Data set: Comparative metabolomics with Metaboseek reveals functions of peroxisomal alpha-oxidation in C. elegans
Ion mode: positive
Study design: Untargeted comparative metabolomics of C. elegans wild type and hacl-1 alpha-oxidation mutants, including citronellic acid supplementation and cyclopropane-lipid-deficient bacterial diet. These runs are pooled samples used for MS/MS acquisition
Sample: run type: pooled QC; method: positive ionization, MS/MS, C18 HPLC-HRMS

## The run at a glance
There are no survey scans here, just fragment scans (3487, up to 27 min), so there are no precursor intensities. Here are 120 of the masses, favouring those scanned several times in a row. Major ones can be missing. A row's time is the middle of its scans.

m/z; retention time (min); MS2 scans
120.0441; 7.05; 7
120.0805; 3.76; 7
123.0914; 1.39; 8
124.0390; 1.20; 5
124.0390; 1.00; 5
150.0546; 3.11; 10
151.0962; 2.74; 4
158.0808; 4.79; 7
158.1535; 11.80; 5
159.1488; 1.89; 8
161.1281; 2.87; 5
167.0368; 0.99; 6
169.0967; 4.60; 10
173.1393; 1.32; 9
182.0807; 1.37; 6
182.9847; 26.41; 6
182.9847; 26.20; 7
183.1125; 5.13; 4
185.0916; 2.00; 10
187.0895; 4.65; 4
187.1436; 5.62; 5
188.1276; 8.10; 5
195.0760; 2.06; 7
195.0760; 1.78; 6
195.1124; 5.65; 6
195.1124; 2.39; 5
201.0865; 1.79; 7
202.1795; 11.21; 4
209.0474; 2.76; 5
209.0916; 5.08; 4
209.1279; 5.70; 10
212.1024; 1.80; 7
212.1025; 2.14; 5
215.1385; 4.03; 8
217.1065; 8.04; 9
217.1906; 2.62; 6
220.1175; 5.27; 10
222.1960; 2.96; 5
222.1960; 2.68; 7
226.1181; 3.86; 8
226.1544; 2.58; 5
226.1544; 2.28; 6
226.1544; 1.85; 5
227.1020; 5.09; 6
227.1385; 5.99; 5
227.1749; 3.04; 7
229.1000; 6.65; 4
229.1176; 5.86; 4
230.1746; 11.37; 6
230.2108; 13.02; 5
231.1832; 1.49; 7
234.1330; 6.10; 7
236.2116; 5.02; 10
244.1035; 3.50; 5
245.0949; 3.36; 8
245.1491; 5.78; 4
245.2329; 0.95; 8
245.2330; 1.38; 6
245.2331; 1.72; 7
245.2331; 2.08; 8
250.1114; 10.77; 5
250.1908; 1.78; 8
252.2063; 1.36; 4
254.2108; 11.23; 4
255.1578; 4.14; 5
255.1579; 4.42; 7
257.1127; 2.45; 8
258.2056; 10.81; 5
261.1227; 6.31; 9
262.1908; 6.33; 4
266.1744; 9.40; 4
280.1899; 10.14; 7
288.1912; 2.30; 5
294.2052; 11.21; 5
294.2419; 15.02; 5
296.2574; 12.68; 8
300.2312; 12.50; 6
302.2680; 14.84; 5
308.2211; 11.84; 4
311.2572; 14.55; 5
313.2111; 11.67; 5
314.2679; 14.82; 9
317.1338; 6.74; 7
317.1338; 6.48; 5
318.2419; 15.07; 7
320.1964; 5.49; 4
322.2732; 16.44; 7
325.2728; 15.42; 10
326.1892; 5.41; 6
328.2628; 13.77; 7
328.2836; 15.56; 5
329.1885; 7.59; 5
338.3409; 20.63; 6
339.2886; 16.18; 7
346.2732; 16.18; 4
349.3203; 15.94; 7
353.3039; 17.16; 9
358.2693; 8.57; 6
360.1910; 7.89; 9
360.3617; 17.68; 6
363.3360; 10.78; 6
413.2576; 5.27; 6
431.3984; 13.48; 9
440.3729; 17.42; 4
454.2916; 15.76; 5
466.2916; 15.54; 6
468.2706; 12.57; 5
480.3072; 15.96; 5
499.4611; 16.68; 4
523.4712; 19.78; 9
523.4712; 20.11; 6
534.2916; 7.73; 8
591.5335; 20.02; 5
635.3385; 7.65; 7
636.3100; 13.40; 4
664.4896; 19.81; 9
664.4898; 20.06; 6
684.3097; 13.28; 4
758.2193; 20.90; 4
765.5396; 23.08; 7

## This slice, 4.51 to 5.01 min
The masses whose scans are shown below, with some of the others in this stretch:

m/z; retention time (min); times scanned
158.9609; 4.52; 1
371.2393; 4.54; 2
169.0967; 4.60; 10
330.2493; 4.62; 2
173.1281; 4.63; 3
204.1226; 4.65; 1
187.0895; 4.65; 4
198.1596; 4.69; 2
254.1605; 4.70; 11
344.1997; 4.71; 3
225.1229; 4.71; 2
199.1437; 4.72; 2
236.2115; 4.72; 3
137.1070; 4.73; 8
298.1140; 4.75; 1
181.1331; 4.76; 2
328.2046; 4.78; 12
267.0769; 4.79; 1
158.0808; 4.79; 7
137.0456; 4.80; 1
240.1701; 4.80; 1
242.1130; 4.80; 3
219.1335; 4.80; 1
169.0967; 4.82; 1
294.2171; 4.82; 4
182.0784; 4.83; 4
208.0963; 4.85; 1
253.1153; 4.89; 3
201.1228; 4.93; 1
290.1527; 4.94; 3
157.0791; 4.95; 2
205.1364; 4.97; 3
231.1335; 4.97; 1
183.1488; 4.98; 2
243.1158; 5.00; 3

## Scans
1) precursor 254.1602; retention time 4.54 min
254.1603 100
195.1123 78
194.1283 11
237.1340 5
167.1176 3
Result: Ion formula C11H20N5O2+; adduct and structure open.
Annotated peaks: 254.1603: C11H20N5O2+ (precursor); 237.1340: C11H17N4O2+ loss of NH3; 195.1123: C10H15N2O2+ loss of CH5N3; 194.1283: C10H16N3O+ loss of CH4N2O

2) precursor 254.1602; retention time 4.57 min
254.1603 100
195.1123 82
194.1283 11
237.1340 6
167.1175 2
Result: Ion formula C11H20N5O2+; adduct and structure open.
Annotated peaks: 254.1603: C11H20N5O2+ (precursor); 237.1340: C11H17N4O2+ loss of NH3; 195.1123: C10H15N2O2+ loss of CH5N3; 194.1283: C10H16N3O+ loss of CH4N2O

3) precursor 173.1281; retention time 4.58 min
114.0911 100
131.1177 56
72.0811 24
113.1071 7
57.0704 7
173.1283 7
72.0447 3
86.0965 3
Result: Putatively N-(4-acetamidobutyl)acetamide (C8H16N2O2, [M+H]+): CC(=O)NCCCCNC(C)=O.
Annotated peaks: 173.1283: C8H17N2O2+ (precursor); 131.1177: C6H15N2O+ loss of C2H2O; 114.0911: C6H12NO+ from *CCCCNC(C)=O; 113.1071: C6H13N2+ loss of C2H4O2; 72.0811: C4H10N+ loss of C4H7NO2; 72.0447: C3H6NO+ loss of C5H11NO

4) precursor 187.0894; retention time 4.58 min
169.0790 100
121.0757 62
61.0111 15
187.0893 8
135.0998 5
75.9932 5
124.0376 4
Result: Ion C8H15N2OS+, likely [M+H]+ of C8H14N2OS; structure open.
Chance of each structure for C8H14N2OS [M+H]+: 6% 1-(1-methylimidazol-2-yl)-3-methylsulfanylpropan-1-ol, CSCCC(O)c1nccn1C; 3% 1-(1-methylpyrazol-3-yl)-3-methylsulfanylpropan-1-ol, CSCCC(O)c1ccn(C)n1; 3% CSCCC(O)Cc1cnc[nH]1 (in silico); 88% not listed
Annotated peaks: 187.0893: C8H15N2OS+ (precursor); 169.0790: C8H13N2S+ loss of H2O; 121.0757: C7H9N2+; 61.0111: C2H5S+ loss of C6H10N2O

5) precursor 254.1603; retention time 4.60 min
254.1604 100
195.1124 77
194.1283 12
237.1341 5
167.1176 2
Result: Ion formula C11H20N5O2+; adduct and structure open.
Annotated peaks: 254.1604: C11H20N5O2+ (precursor); 237.1341: C11H17N4O2+ loss of NH3; 195.1124: C10H15N2O2+ loss of CH5N3; 194.1283: C10H16N3O+ loss of CH4N2O

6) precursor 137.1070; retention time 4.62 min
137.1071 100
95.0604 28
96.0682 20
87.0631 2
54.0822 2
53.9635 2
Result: Ion C8H13N2+, likely [M+H]+ of C8H12N2; structure open.
Annotated peaks: 137.1071: C8H13N2+ (precursor); 95.0604: C5H7N2+ loss of C3H6

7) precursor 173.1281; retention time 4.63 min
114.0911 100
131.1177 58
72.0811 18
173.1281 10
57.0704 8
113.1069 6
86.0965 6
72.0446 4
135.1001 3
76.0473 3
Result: [M+H]+, C8H16N2O2, CC(=O)NCCCCNC(C)=O, N-(4-acetamidobutyl)acetamide [level 2].
Annotated peaks: 173.1281: C8H17N2O2+ (precursor); 131.1177: C6H15N2O+ loss of C2H2O; 114.0911: C6H12NO+ from *CCCCNC(C)=O; 113.1069: C6H13N2+ loss of C2H4O2; 72.0811: C4H10N+ loss of C4H7NO2; 72.0446: C3H6NO+ loss of C5H11NO

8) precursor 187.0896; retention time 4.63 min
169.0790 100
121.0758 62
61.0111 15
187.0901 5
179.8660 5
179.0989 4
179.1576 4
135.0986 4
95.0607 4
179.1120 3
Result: Ion C8H15N2OS+, likely [M+H]+ of C8H14N2OS; structure open.
Chance of each structure for C8H14N2OS [M+H]+: 6% 1-(1-methylimidazol-2-yl)-3-methylsulfanylpropan-1-ol, CSCCC(O)c1nccn1C; 3% 1-(1-methylpyrazol-3-yl)-3-methylsulfanylpropan-1-ol, CSCCC(O)c1ccn(C)n1; 3% CSCCC(O)Cc1cnc[nH]1 (in silico); 88% not listed
Annotated peaks: 187.0901: C8H15N2OS+ (precursor); 169.0790: C8H13N2S+ loss of H2O; 121.0758: C7H9N2+; 61.0111: C2H5S+ loss of C6H10N2O

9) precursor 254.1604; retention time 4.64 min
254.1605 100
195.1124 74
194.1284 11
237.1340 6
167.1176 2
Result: Ion formula C11H20N5O2+; adduct and structure open.
Annotated peaks: 254.1605: C11H20N5O2+ (precursor); 237.1340: C11H17N4O2+ loss of NH3; 195.1124: C10H15N2O2+ loss of CH5N3; 194.1284: C10H16N3O+ loss of CH4N2O

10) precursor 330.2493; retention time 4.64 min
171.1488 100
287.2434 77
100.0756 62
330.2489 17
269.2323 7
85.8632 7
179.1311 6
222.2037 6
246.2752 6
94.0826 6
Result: Precursor loses HNCO to 287.2434. Low-mass fragments fit 171.1488 C9H19N2O+, 100.0756 C5H10NO+. Formula candidates: C15H32N5O3+, score 0.43. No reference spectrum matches.

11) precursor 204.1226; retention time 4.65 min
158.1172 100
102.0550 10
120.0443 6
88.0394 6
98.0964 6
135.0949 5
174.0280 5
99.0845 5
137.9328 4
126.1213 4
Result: Ion formula C9H18NO4+; adduct and structure open. Likely class: Carboxylic acids and derivatives.
Annotated peaks: 158.1172: C8H16NO2+ loss of CH2O2; 120.0443: C7H6NO+; 102.0550: C4H8NO2+ loss of C5H10O2; 98.0964: C6H12N+ loss of C3H6O4; 88.0394: C3H6NO2+ loss of C6H12O2

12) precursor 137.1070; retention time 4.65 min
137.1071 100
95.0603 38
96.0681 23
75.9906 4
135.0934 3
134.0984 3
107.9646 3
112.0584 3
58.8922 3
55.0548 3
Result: Ion C8H13N2+, likely [M+H]+ of C8H12N2; structure open.
Chance of each structure for C8H12N2 [M+H]+: 49% 2-Isopropyl-5-methylpyrazine, Cc1cnc(C(C)C)cn1; 5% 2-(cyclopropylmethyl)-1-methylimidazole, Cn1ccnc1CC1CC1; 46% not listed
Annotated peaks: 137.1071: C8H13N2+ (precursor); 95.0603: C5H7N2+ loss of C3H6; 55.0548: C4H7+ loss of C4H6N2

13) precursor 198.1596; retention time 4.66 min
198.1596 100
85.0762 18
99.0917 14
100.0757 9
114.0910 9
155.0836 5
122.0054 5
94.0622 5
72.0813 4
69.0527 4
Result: Ion formula probably C10H20N3O+.
Annotated peaks: 198.1596: C10H20N3O+ (precursor); 114.0910: C6H12NO+ loss of C4H8N2; 100.0757: C5H10NO+ loss of C5H10N2; 99.0917: C5H11N2+ loss of C5H9NO; 85.0762: C4H9N2+ loss of C6H11NO; 72.0813: C4H10N+ loss of C6H10N2O

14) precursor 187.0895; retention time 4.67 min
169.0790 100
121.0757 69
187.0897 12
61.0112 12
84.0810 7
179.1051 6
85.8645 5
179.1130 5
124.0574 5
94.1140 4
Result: Ion C8H15N2OS+, likely [M+H]+ of C8H14N2OS; structure open.
Chance of each structure for C8H14N2OS [M+H]+: 6% 1-(1-methylimidazol-2-yl)-3-methylsulfanylpropan-1-ol, CSCCC(O)c1nccn1C; 3% 1-(1-methylpyrazol-3-yl)-3-methylsulfanylpropan-1-ol, CSCCC(O)c1ccn(C)n1; 3% CSCCC(O)Cc1cnc[nH]1 (in silico); 88% not listed
Annotated peaks: 187.0897: C8H15N2OS+ (precursor); 169.0790: C8H13N2S+ loss of H2O; 121.0757: C7H9N2+; 84.0810: C5H10N+ loss of C3H5NOS; 61.0112: C2H5S+ loss of C6H10N2O

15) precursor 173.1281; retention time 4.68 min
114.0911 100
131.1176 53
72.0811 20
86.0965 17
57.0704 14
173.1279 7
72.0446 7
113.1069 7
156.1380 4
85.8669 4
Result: Putatively N-(4-acetamidobutyl)acetamide (C8H16N2O2, [M+H]+): CC(=O)NCCCCNC(C)=O.
Annotated peaks: 173.1279: C8H17N2O2+ (precursor); 131.1176: C6H15N2O+ loss of C2H2O; 114.0911: C6H12NO+ from *CCCCNC(C)=O; 113.1069: C6H13N2+ loss of C2H4O2; 86.0965: C5H12N+ loss of C3H5NO2; 72.0811: C4H10N+ loss of C4H7NO2; 72.0446: C3H6NO+ loss of C5H11NO

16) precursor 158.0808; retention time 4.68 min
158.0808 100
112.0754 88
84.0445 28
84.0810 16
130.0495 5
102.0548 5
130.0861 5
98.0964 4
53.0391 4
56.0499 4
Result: Ion formula C7H12NO3+; adduct and structure open.
Annotated peaks: 158.0808: C7H12NO3+ (precursor); 130.0861: C6H12NO2+ loss of CO; 130.0495: C5H8NO3+ loss of C2H4; 112.0754: C6H10NO+ loss of CH2O2; 102.0548: C4H8NO2+ loss of C3H4O; 84.0810: C5H10N+ loss of C2H2O3; 84.0445: C4H6NO+ loss of C3H6O2; 56.0499: C3H6N+ loss of C4H6O3; 53.0391: C4H5+ loss of C3H7NO3

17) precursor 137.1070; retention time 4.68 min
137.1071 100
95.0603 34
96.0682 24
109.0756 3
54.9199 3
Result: Ion formula C8H13N2+; adduct and structure open.
Annotated peaks: 137.1071: C8H13N2+ (precursor); 109.0756: C6H9N2+ loss of C2H4; 95.0603: C5H7N2+ loss of C3H6

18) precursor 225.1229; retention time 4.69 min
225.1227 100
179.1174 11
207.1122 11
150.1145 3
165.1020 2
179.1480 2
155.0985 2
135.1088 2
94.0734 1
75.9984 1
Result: Ion C11H17N2O3+, likely [M+H]+ of C11H16N2O3; structure open.
Chance of each structure for C11H16N2O3 [M+H]+: 7% CCC(C(=O)O)c1cnc(C(C)C)c(=O)[nH]1 (in silico); 3% CC(C)Cc1cc(=O)[nH]c(CCC(=O)O)n1 (in silico); 3% COc1nc(C(C)C)cnc1C(C)C(=O)O (in silico); 87% not listed
Annotated peaks: 225.1227: C11H17N2O3+ (precursor); 207.1122: C11H15N2O2+ loss of H2O; 179.1174: C10H15N2O+ loss of CH2O2; 165.1020: C9H13N2O+ loss of C2H4O2; 150.1145: C9H14N2+•

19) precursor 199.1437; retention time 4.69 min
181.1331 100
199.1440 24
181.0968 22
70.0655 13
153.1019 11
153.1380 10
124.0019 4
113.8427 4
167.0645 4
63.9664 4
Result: Ion formula C10H19N2O2+; adduct and structure open. This ion alone may not settle the call.
Annotated peaks: 199.1440: C10H19N2O2+ (precursor); 181.1331: C10H17N2O+ loss of H2O; 153.1380: C9H17N2+ loss of CH2O2; 153.1019: C8H13N2O+ loss of C2H6O; 70.0655: C4H8N+ loss of C6H11NO2

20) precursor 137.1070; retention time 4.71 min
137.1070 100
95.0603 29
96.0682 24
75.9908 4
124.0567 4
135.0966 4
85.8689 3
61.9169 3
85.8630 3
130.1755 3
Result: Ion C8H13N2+, likely [M+H]+ of C8H12N2; structure open.
Chance of each structure for C8H12N2 [M+H]+: 44% 2-Isopropyl-5-methylpyrazine, Cc1cnc(C(C)C)cn1; 56% not listed
Annotated peaks: 137.1070: C8H13N2+ (precursor); 95.0603: C5H7N2+ loss of C3H6

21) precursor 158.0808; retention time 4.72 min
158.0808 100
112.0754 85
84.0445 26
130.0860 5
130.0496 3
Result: Ion formula C7H12NO3+; adduct and structure open.
Chance of each structure: 10% 2-(ethylamino)pentanedioic acid, CCNC(CCC(=O)O)C(=O)O as [M+H-H2O]+; 6% 1-ethyl-5-oxopyrrolidine-2-carboxylic acid, CCN1C(=O)CCC1C(=O)O as [M+H]+; 84% not listed
Annotated peaks: 158.0808: C7H12NO3+ (precursor); 130.0860: C6H12NO2+ loss of CO; 112.0754: C6H10NO+ loss of CH2O2; 84.0445: C4H6NO+ loss of C3H6O2

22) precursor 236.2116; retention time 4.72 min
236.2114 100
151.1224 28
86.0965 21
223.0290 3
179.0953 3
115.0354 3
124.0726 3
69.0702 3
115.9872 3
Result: Ion formula C14H26N3+; adduct and structure open.
Annotated peaks: 236.2114: C14H26N3+ (precursor); 151.1224: C9H15N2+ loss of C5H11N; 86.0965: C5H12N+ loss of C9H14N2; 69.0702: C5H9+ loss of C9H17N3

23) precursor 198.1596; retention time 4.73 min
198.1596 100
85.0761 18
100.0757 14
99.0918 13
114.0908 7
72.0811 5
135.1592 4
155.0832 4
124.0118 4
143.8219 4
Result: Ion formula C10H20N3O+; adduct and structure open.
Annotated peaks: 198.1596: C10H20N3O+ (precursor); 114.0908: C6H12NO+ loss of C4H8N2; 100.0757: C5H10NO+ loss of C5H10N2; 99.0918: C5H11N2+ loss of C5H9NO; 85.0761: C4H9N2+ loss of C6H11NO; 72.0811: C4H10N+ loss of C6H10N2O

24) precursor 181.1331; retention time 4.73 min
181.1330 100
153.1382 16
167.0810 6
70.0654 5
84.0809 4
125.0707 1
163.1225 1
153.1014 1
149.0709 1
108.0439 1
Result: Ion formula C10H17N2O+; adduct and structure open.
Annotated peaks: 181.1330: C10H17N2O+ (precursor); 163.1225: C10H15N2+ loss of H2O; 153.1382: C9H17N2+ loss of CO; 153.1014: C8H13N2O+ loss of C2H4; 125.0707: C6H9N2O+ loss of C4H8; 84.0809: C5H10N+ loss of C5H7NO; 70.0654: C4H8N+ loss of C6H9NO

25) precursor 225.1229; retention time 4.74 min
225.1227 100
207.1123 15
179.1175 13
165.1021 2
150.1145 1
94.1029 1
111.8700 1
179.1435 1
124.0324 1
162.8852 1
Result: Ion C11H17N2O3+, likely [M+H]+ of C11H16N2O3; structure open.
Chance of each structure for C11H16N2O3 [M+H]+: 12% COc1nc(C(C)C)cnc1C(C)C(=O)O (in silico); 88% not listed
Annotated peaks: 225.1227: C11H17N2O3+ (precursor); 207.1123: C11H15N2O2+ loss of H2O; 179.1175: C10H15N2O+ loss of CH2O2; 165.1021: C9H13N2O+ loss of C2H4O2

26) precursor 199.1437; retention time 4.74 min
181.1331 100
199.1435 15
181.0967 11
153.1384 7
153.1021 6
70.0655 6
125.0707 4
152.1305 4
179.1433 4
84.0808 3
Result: Ion formula C10H19N2O2+; adduct and structure open.
Chance of each structure for C10H18N2O2 [M+H]+: 6% 3-methyl-N-(2-oxopiperidin-3-yl)butanamide, CC(C)CC(=O)NC1CCCNC1=O; 3% CCC(C)C(=O)NC1CCCNC1=O (in silico); 3% CCCCC(=O)NC1CCCNC1=O (in silico); 88% not listed
Annotated peaks: 199.1435: C10H19N2O2+ (precursor); 181.1331: C10H17N2O+ loss of H2O; 153.1384: C9H17N2+ loss of CH2O2; 153.1021: C8H13N2O+ loss of C2H6O; 125.0707: C6H9N2O+ loss of C4H10O; 70.0655: C4H8N+ loss of C6H11NO2

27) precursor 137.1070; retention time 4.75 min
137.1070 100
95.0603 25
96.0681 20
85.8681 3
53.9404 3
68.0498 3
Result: Ion C8H13N2+, likely [M+H]+ of C8H12N2; structure open.
Chance of each structure for C8H12N2 [M+H]+: 6% 2-(cyclopropylmethyl)-1-methylimidazole, Cn1ccnc1CC1CC1; 4% 4-but-3-enyl-1-methylpyrazole, C=CCCc1cnn(C)c1; 90% not listed
Annotated peaks: 137.1070: C8H13N2+ (precursor); 95.0603: C5H7N2+ loss of C3H6; 68.0498: C4H6N+ loss of C4H7N

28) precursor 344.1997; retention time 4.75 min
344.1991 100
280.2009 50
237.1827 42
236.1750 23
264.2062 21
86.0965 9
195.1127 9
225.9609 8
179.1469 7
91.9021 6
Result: Formula candidates: C16H30N3O3S+, score 0.53. Top candidate: [M+H]+ of C16H29N3O3S. Assuming C16H30N3O3S+: assigned ions: 280.2009 C15H26N3O2+, 264.2062 C15H26N3O+, 236.1750 C13H22N3O+, 195.1127 C10H15N2O2+, 86.0965 C5H12N+. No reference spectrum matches.

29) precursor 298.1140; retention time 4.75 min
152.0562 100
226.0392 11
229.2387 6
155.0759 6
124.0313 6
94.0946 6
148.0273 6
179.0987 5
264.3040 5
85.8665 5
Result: Ion formula probably C11H16N5O5+.
Annotated peaks: 152.0562: C5H6N5O+ loss of C6H10O4

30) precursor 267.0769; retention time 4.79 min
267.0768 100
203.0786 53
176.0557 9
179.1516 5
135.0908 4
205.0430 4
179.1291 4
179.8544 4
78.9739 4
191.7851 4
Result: Ion formula probably C10H16N2NaO3S+.
Chance of each structure for C10H16N2O3S [M+Na]+: 12% Cyclo(L-Pro-OMet), C[S+]([O-])CCC1NC(=O)C2CCCN2C1=O; 88% not listed
Annotated peaks: 267.0768: C10H16N2NaO3S+ (precursor); 203.0786: C9H12N2NaO2+ loss of CH4OS; 176.0557: C7H9N2NaO2+•; 135.0908: C8H11N2+ loss of C2H5NaO3S

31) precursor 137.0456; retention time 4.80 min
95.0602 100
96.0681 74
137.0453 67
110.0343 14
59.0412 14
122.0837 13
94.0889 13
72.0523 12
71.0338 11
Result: Ion formula probably C5H5N4O+.

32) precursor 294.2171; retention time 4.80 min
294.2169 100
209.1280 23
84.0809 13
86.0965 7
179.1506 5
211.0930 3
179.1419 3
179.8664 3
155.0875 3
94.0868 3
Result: Ion formula probably C16H28N3O2+.
Annotated peaks: 294.2169: C16H28N3O2+ (precursor); 209.1280: C11H17N2O2+ loss of C5H11N; 179.1419: C12H19O+ loss of C4H9N3O; 86.0965: C5H12N+; 84.0809: C5H10N+

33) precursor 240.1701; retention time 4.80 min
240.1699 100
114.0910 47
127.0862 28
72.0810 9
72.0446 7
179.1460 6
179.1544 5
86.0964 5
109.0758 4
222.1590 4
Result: Ion formula C12H22N3O2+; adduct and structure open. This ion alone may not settle the call.
Annotated peaks: 240.1699: C12H22N3O2+ (precursor); 222.1590: C12H20N3O+ loss of H2O; 179.1544: C11H19N2+ loss of CH3NO2; 127.0862: C6H11N2O+ loss of C6H11NO; 114.0910: C6H12NO+ loss of C6H10N2O; 109.0758: C6H9N2+ loss of C6H13NO2; 86.0964: C5H12N+ loss of C7H10N2O2; 72.0810: C4H10N+ loss of C8H12N2O2; 72.0446: C3H6NO+ loss of C9H16N2O

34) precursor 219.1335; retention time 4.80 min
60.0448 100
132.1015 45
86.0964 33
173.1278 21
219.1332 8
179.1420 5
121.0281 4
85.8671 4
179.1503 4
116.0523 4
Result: [M+H]+ of C9H18N2O4; a weak lead is Serylleucine, CC(C)CC(NC(=O)C(N)CO)C(=O)O or something close to it. Likely class: Carboxylic acids and derivatives.
Annotated peaks: 219.1332: C9H19N2O4+ (precursor); 173.1278: C8H17N2O2+ loss of CH2O2; 132.1015: C6H14NO2+ loss of C3H5NO2; 86.0964: C5H12N+ loss of C4H7NO4; 60.0448: C2H6NO+ loss of C7H13NO3

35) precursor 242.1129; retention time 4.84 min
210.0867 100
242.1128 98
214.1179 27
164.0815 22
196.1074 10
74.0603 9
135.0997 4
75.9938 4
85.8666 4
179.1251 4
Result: Ion formula C10H16N3O4+; adduct and structure open.
Annotated peaks: 242.1128: C10H16N3O4+ (precursor); 214.1179: C9H16N3O3+ loss of CO; 210.0867: C9H12N3O3+ loss of CH4O; 196.1074: C9H14N3O2+ loss of CH2O2; 164.0815: C8H10N3O+ loss of C2H6O3; 74.0603: C3H8NO+ loss of C7H8N2O3

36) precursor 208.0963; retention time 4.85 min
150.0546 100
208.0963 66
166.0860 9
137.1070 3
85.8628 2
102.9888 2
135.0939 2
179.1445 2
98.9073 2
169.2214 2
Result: Ion C11H14NO3+, likely [M+H]+ of C11H13NO3; structure open.
Annotated peaks: 208.0963: C11H14NO3+ (precursor); 166.0860: C9H12NO2+ loss of C2H2O; 150.0546: C8H8NO2+ loss of C3H6O

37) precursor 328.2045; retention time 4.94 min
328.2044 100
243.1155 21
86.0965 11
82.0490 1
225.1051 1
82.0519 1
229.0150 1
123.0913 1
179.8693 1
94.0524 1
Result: Formula candidates: C16H30N3O2S+, score 0.67. Top candidate: [M+H]+ of C16H29N3O2S. Assuming C16H30N3O2S+: assigned product ions: 243.1155 C11H19N2O2S+, 86.0965 C5H12N+. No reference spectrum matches.

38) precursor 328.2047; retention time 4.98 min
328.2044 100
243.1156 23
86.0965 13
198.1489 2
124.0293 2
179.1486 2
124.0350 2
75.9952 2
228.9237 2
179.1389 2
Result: Low-mass fragments fit 86.0965 C5H12N+. Possible markers: 86.0965 (leucine or isoleucine immonium). Formula candidates: C16H30N3O2S+, score 0.33. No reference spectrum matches.

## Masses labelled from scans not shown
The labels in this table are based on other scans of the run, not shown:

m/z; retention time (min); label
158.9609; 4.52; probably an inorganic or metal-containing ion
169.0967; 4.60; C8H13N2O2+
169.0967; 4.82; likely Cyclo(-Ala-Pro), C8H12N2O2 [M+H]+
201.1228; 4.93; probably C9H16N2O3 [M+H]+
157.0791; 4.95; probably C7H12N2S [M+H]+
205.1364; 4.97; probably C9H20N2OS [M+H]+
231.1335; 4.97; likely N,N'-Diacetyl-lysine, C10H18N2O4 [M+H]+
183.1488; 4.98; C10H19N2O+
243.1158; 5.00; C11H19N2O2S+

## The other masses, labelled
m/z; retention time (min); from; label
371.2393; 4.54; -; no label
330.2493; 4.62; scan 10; no label
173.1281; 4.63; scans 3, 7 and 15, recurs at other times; putatively N-(4-acetamidobutyl)acetamide, C8H16N2O2 [M+H]+ (perhaps background, or a peak's tail)
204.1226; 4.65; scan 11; C9H18NO4+
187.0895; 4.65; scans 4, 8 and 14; probably C8H14N2OS [M+H]+
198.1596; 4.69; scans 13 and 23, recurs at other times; tentatively C10H20N3O+ (perhaps background, or a peak's tail)
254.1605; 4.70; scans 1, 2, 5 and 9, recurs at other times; C11H20N5O2+ (perhaps background, or a peak's tail)
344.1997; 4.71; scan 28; no label
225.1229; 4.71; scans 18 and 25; probably C11H16N2O3 [M+H]+
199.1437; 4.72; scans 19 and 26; probably C10H19N2O2+
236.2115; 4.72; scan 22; C14H26N3+
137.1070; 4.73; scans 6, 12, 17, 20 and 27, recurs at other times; probably C8H12N2 [M+H]+ (perhaps background, or a peak's tail)
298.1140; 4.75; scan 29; tentatively C11H16N5O5+
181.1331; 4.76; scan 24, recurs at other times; C10H17N2O+ (perhaps background, or a peak's tail)
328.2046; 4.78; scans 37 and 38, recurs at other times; no label (perhaps background, or a peak's tail)
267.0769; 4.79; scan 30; tentatively C10H16N2NaO3S+
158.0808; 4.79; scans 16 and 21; C7H12NO3+
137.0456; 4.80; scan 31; tentatively C5H5N4O+
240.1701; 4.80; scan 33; probably C12H22N3O2+
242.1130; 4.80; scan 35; C10H16N3O4+
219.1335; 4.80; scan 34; tentatively Serylleucine or an isomer, C9H18N2O4 [M+H]+
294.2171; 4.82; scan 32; tentatively C16H28N3O2+
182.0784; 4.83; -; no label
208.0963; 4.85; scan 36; probably C11H13NO3 [M+H]+
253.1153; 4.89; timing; probably [M+Na]+ of the molecule that gives 231.1335 (likely N,N'-Diacetyl-lysine)
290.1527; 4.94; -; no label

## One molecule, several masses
- At 4.97 min, 2 masses probably come from one molecule, likely N,N'-Diacetyl-lysine (C10H18N2O4): 231.1335 [M+H]+ and 253.1153 [M+Na]+.